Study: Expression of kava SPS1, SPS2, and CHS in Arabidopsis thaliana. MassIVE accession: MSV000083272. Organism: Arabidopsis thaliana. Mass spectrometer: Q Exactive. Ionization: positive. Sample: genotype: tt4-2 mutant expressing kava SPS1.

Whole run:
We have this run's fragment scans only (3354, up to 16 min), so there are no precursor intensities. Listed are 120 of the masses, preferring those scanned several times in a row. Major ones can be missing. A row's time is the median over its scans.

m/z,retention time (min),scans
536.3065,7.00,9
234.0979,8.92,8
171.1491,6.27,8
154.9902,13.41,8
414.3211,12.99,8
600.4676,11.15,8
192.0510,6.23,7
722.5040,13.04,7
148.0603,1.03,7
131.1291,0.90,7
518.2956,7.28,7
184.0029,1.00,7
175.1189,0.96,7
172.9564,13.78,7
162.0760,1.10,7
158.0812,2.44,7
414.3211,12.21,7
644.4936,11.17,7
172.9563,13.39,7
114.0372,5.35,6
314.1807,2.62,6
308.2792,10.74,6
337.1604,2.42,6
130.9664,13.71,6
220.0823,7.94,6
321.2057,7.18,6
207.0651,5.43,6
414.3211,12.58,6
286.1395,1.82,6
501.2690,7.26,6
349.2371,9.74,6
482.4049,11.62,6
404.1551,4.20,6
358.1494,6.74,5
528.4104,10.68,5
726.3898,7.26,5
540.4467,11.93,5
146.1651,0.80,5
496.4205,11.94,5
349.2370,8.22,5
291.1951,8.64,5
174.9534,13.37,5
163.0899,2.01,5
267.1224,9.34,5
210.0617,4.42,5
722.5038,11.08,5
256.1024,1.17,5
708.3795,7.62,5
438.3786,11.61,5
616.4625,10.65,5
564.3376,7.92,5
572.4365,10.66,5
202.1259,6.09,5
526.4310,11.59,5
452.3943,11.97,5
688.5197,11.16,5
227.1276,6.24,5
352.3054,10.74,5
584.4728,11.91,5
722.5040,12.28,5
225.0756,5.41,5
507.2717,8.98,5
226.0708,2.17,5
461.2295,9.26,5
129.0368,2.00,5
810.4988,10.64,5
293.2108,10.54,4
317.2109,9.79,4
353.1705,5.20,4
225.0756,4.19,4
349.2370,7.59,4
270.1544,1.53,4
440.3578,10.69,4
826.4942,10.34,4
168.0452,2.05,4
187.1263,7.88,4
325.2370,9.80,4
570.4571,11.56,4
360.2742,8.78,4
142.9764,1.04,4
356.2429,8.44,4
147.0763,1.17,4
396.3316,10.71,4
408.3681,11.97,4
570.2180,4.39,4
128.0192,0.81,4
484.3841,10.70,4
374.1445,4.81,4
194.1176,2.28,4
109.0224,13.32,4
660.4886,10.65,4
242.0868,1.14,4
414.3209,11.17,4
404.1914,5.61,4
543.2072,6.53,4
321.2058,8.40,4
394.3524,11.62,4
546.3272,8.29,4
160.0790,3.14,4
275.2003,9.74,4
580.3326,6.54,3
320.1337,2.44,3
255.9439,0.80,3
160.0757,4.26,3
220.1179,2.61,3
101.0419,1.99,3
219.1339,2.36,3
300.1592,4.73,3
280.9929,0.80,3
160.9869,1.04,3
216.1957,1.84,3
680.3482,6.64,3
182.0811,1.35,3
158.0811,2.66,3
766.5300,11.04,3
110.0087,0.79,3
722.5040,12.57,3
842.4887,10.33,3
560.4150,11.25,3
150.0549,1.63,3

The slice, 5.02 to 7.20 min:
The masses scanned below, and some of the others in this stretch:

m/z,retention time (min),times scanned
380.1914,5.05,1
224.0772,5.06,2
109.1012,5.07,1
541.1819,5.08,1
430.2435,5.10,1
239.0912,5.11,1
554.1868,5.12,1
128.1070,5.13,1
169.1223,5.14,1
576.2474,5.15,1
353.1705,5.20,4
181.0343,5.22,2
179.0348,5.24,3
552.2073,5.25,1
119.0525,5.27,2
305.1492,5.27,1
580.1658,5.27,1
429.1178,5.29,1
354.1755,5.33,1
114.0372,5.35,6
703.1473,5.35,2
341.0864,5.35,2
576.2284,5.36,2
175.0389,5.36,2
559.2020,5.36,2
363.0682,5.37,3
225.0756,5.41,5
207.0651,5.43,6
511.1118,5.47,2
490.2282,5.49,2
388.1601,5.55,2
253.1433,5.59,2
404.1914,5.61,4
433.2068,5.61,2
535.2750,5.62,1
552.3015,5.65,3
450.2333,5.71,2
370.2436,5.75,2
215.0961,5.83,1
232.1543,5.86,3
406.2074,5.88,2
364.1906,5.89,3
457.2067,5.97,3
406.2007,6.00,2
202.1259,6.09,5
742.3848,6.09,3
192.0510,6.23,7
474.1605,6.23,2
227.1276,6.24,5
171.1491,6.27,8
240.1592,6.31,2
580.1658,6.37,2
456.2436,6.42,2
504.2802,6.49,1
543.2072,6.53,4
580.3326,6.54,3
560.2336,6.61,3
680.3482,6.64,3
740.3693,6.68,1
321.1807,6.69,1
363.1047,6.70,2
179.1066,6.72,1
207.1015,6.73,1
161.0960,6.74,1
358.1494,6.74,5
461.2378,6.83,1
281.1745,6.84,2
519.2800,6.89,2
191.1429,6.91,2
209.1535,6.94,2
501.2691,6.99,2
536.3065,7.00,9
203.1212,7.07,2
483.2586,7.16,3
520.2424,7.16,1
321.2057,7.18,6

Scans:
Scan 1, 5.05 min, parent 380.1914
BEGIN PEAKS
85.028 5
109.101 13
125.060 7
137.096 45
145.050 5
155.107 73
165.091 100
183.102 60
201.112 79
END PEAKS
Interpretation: Ion C16H30NO9+, likely [M+NH4]+ of C16H26O9; structure open.

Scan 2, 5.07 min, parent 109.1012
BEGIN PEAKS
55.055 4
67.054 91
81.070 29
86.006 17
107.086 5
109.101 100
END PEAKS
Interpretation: Tentative composition C8H13+.

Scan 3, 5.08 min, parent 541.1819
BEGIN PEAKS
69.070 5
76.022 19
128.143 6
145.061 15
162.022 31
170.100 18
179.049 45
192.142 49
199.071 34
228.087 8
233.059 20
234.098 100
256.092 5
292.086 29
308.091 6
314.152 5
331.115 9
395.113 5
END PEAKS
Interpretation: Ion C20H37N4O7S3+, likely [M+H]+ of C20H36N4O7S3; structure open.

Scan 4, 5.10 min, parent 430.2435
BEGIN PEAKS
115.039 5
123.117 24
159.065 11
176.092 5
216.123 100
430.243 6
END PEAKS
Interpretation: Composition C21H36NO8+; not identified further.

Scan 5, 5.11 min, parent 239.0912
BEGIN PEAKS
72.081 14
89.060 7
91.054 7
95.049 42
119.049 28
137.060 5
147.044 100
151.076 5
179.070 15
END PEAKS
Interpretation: Composition C12H15O5+; not identified further.

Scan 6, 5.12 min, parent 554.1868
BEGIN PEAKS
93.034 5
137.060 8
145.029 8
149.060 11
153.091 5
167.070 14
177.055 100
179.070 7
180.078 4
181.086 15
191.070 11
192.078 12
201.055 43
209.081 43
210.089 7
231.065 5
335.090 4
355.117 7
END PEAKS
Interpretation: Composition C25H32NO13+; not identified further.

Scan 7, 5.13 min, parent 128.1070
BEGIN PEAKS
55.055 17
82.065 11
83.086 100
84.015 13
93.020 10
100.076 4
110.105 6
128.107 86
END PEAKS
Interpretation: Composition C7H14NO+; not identified further.
Possible structures for C7H13NO [M+H]+ (probability):
  N-Cyclohexylformamide, O=CNC1CCCCC1 0.38
  Cyclohexanecarboxamide, NC(=O)C1CCCCC1 0.06
  not listed 0.56

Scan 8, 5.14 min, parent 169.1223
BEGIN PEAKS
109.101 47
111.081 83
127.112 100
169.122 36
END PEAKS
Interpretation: Composition C10H17O2+; not identified further.

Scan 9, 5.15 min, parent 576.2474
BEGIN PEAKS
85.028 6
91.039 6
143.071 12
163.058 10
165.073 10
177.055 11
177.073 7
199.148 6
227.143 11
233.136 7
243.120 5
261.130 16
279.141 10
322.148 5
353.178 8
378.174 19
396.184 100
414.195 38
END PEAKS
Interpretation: Composition C26H42NO11S+; not identified further.

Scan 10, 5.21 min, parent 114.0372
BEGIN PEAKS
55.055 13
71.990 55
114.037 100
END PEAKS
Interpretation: Precursor loses C3H6 to 71.990. Likely 3-Butenyl isothiocyanate, C=CCCN=C=S (C5H7NS, [M+H]+).
Possible structures for C5H7NS [M+H]+ (probability):
  3-Butenyl isothiocyanate, C=CCCN=C=S 0.79
  not listed 0.21

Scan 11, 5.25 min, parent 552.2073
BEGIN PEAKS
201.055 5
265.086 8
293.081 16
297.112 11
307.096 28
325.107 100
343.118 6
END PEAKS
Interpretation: Ion C26H34NO12+, likely [M+NH4]+ of C26H30O12; structure open.
Possible structures for C26H30O12 [M+NH4]+ (probability):
  COc1cc(C2Oc3c(OC)cc(C=CC(=O)OC4OC(CO)C(O)C(O)C4O)cc3C2CO)ccc1O (in silico) 0.06
  Aegineoside, COc1cc(C2Oc3c(OC)cc(C=CC(=O)O)cc3C2CO)ccc1OC1OC(CO)C(O)C(O)C1O 0.04
  not listed 0.90

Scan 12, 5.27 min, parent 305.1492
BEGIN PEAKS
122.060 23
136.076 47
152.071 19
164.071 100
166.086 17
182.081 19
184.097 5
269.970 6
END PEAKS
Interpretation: Composition C16H21N2O4+; not identified further.

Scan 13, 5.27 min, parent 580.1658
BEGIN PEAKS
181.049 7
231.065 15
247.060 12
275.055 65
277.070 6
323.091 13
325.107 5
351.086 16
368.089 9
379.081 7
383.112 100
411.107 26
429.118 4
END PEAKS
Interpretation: Composition C26H30NO14+; not identified further.

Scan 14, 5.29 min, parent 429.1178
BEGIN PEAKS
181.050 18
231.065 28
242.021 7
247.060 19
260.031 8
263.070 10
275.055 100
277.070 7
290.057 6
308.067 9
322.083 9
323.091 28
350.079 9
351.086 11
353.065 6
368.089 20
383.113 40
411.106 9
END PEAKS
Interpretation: Composition C22H21O9+; not identified further.
Possible structures for C22H22O10 [M+H-H2O]+ (probability):
  COc1cc(C2c3c(cc(OC)c(O)c3OC)C=C(C(=O)O)C2C(=O)O)cc(OC)c1O 0.16
  not listed 0.84

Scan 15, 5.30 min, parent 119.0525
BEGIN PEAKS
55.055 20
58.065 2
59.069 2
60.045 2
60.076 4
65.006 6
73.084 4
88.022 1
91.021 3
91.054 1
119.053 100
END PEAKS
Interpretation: Composition C5H11OS+; not identified further. Possibly formed in the source.

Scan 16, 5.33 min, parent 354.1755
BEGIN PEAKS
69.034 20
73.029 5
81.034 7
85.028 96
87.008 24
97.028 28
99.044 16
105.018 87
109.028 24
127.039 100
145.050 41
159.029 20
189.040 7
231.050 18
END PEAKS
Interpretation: Ion C14H28NO9+, likely [M+NH4]+ of C14H24O9; structure open.
Possible structures for C14H24O9 [M+NH4]+ (probability):
  CC(C)CCOC1OC(COC(=O)CC(=O)O)C(O)C(O)C1O (in silico) 0.07
  CCCCCOC1OC(COC(=O)CC(=O)O)C(O)C(O)C1O (in silico) 0.05
  not listed 0.88

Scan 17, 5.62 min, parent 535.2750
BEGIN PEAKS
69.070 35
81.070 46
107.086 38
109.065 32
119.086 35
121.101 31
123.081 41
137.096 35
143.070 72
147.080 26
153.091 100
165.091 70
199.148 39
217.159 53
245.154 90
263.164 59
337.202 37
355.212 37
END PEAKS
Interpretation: Precursor loses C6H12O6 to 355.212. Ion C25H43O12+, likely [M+H]+ of C25H42O12; structure open.

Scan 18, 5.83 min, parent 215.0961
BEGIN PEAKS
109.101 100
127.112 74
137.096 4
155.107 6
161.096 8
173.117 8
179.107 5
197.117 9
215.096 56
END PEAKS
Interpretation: Low-mass fragments fit 155.107 C9H15O2+, 127.112 C8H15O+, 109.101 C8H13+.

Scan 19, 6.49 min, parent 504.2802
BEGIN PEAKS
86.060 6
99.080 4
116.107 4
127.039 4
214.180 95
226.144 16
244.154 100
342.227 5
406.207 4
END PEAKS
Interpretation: Tentative composition C24H42NO10+.

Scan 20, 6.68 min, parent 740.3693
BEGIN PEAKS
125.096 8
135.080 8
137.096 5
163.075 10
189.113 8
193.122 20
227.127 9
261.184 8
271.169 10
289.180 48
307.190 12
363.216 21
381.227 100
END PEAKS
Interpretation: Low-mass fragments fit 135.080 C9H11O+, 125.096 C8H13O+.

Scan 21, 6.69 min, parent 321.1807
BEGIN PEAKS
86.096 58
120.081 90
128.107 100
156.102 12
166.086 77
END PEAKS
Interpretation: Ion C17H25N2O4+, likely [M+H]+ of C17H24N2O4; structure open.
Possible structures for C17H24N2O4 [M+H]+ (probability):
  CC(=O)NC(CC(C)C)C(=O)NC(Cc1ccccc1)C(=O)O 0.20
  CCC(C)C(NC(C)=O)C(=O)NC(Cc1ccccc1)C(=O)O (in silico) 0.16
  not listed 0.64

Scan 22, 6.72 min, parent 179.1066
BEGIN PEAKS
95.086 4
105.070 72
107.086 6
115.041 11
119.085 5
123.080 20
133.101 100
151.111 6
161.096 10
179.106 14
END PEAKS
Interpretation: Composition C11H15O2+; not identified further.

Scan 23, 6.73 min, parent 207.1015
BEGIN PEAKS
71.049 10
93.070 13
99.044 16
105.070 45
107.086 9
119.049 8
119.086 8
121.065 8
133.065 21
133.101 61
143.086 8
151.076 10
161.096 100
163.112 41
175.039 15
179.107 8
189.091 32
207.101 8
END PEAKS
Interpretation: Composition C12H15O3+; not identified further.

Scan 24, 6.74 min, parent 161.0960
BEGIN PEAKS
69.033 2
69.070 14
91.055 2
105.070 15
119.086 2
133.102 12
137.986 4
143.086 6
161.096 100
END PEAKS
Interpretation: Composition C11H13O+; not identified further.

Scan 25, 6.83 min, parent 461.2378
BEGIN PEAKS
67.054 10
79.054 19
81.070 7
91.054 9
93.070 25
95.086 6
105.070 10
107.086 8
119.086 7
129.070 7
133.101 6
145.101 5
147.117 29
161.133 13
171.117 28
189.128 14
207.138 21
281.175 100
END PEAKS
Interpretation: Ion C22H37O10+, likely [M+H]+ of C22H36O10; structure open.

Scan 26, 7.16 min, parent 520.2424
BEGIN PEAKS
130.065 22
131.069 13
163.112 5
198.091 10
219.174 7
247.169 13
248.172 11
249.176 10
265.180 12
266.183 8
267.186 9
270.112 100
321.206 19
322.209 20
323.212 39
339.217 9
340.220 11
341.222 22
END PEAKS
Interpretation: Low-mass fragments fit 163.112 C11H15O+, 130.065 C9H8N+. Often a marker: 130.065 (indole methylene); isomers are possible.

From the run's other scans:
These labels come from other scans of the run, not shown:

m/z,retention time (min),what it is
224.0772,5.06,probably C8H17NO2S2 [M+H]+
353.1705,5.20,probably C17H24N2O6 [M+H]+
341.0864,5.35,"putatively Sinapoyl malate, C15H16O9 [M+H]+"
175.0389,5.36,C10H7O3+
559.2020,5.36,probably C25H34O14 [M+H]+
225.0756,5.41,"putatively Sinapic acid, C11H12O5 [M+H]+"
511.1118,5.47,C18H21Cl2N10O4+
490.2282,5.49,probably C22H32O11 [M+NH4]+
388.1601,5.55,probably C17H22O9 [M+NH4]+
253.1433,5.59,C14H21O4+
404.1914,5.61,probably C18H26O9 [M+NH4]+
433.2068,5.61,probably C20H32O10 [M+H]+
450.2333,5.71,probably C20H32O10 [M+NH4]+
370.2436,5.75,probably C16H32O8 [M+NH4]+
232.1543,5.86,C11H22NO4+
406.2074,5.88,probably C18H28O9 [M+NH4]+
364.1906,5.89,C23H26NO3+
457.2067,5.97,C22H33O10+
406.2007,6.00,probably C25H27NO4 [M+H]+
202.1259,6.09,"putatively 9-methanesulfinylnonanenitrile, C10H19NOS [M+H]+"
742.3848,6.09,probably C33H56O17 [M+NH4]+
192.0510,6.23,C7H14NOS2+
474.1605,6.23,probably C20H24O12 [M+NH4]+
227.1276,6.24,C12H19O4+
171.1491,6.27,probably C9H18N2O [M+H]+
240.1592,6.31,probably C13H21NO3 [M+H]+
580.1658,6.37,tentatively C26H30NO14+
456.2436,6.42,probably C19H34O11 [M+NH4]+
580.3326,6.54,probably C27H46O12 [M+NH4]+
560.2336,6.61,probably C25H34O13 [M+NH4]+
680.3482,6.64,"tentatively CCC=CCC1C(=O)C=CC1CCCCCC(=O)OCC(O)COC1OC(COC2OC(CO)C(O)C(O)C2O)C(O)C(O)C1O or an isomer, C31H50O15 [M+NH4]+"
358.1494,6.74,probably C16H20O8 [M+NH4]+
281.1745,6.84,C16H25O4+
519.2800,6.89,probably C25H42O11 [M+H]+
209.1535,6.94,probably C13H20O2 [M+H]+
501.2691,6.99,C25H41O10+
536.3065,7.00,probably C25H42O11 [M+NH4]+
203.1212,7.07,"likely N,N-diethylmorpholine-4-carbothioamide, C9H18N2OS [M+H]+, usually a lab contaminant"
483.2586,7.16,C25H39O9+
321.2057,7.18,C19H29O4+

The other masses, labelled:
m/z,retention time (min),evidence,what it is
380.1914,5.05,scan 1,probably C16H26O9 [M+NH4]+
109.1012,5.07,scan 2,tentatively C8H13+
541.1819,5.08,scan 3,probably C20H36N4O7S3 [M+H]+
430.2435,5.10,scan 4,C21H36NO8+
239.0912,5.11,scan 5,C12H15O5+
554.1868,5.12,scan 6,C25H32NO13+
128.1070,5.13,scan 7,C7H14NO+
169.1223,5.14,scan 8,C10H17O2+
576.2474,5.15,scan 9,C26H42NO11S+
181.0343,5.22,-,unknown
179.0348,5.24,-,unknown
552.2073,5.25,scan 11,probably C26H30O12 [M+NH4]+
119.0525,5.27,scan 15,probably C5H11OS+
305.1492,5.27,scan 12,C16H21N2O4+
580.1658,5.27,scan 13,C26H30NO14+
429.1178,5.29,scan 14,C22H21O9+
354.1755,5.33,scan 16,probably C14H24O9 [M+NH4]+
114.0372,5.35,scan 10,"likely 3-Butenyl isothiocyanate, C5H7NS [M+H]+"
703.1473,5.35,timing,probably [2M+Na]+ of the molecule that gives 341.0864 (putatively Sinapoyl malate)
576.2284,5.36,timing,probably [M+NH4]+ of the molecule that gives 559.2020 (C25H34O14)
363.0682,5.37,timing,probably [M+Na]+ of the molecule that gives 341.0864 (putatively Sinapoyl malate)
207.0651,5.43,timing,probably [M+H-H2O]+ of the molecule that gives 225.0756 (putatively Sinapic acid)
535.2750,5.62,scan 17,probably C25H42O12 [M+H]+
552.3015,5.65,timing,probably [M+NH4]+ of the molecule that gives 535.2750 (C25H42O12)
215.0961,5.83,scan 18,unknown
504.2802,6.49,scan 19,tentatively C24H42NO10+
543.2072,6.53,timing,probably [M+H]+ of the molecule that gives 560.2336 (C25H34O13)
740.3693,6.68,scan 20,unknown
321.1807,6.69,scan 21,probably C17H24N2O4 [M+H]+
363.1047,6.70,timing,probably [M+Na]+ of the molecule that gives 358.1494 (C16H20O8)
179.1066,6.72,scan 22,C11H15O2+
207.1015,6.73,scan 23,C12H15O3+
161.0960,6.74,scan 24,C11H13O+
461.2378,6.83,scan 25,probably C22H36O10 [M+H]+
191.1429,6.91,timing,probably [M+H-H2O]+ of the molecule that gives 209.1535 (C13H20O2)
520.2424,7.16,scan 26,unknown

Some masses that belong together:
- At 5.35 min, 3 masses probably come from one molecule, putatively Sinapoyl malate (C15H16O9): 341.0864 [M+H]+, 363.0682 [M+Na]+ and 703.1473 [2M+Na]+.
- At 5.36 min, 2 masses probably come from one molecule, C25H34O14: 559.2020 [M+H]+ and 576.2284 [M+NH4]+.
- At 5.41 min, 2 masses probably come from one molecule, putatively Sinapic acid (C11H12O5): 225.0756 [M+H]+ and 207.0651 [M+H-H2O]+.
- At 5.62 min, 2 masses probably come from one molecule, C25H42O12: 535.2750 [M+H]+ and 552.3015 [M+NH4]+.
- At 6.61 min, 2 masses probably come from one molecule, C25H34O13: 560.2336 [M+NH4]+ and 543.2072 [M+H]+.
- At 6.74 min, 2 masses probably come from one molecule, C16H20O8: 358.1494 [M+NH4]+ and 363.1047 [M+Na]+.
- At 6.94 min, 2 masses probably come from one molecule, C13H20O2: 209.1535 [M+H]+ and 191.1429 [M+H-H2O]+.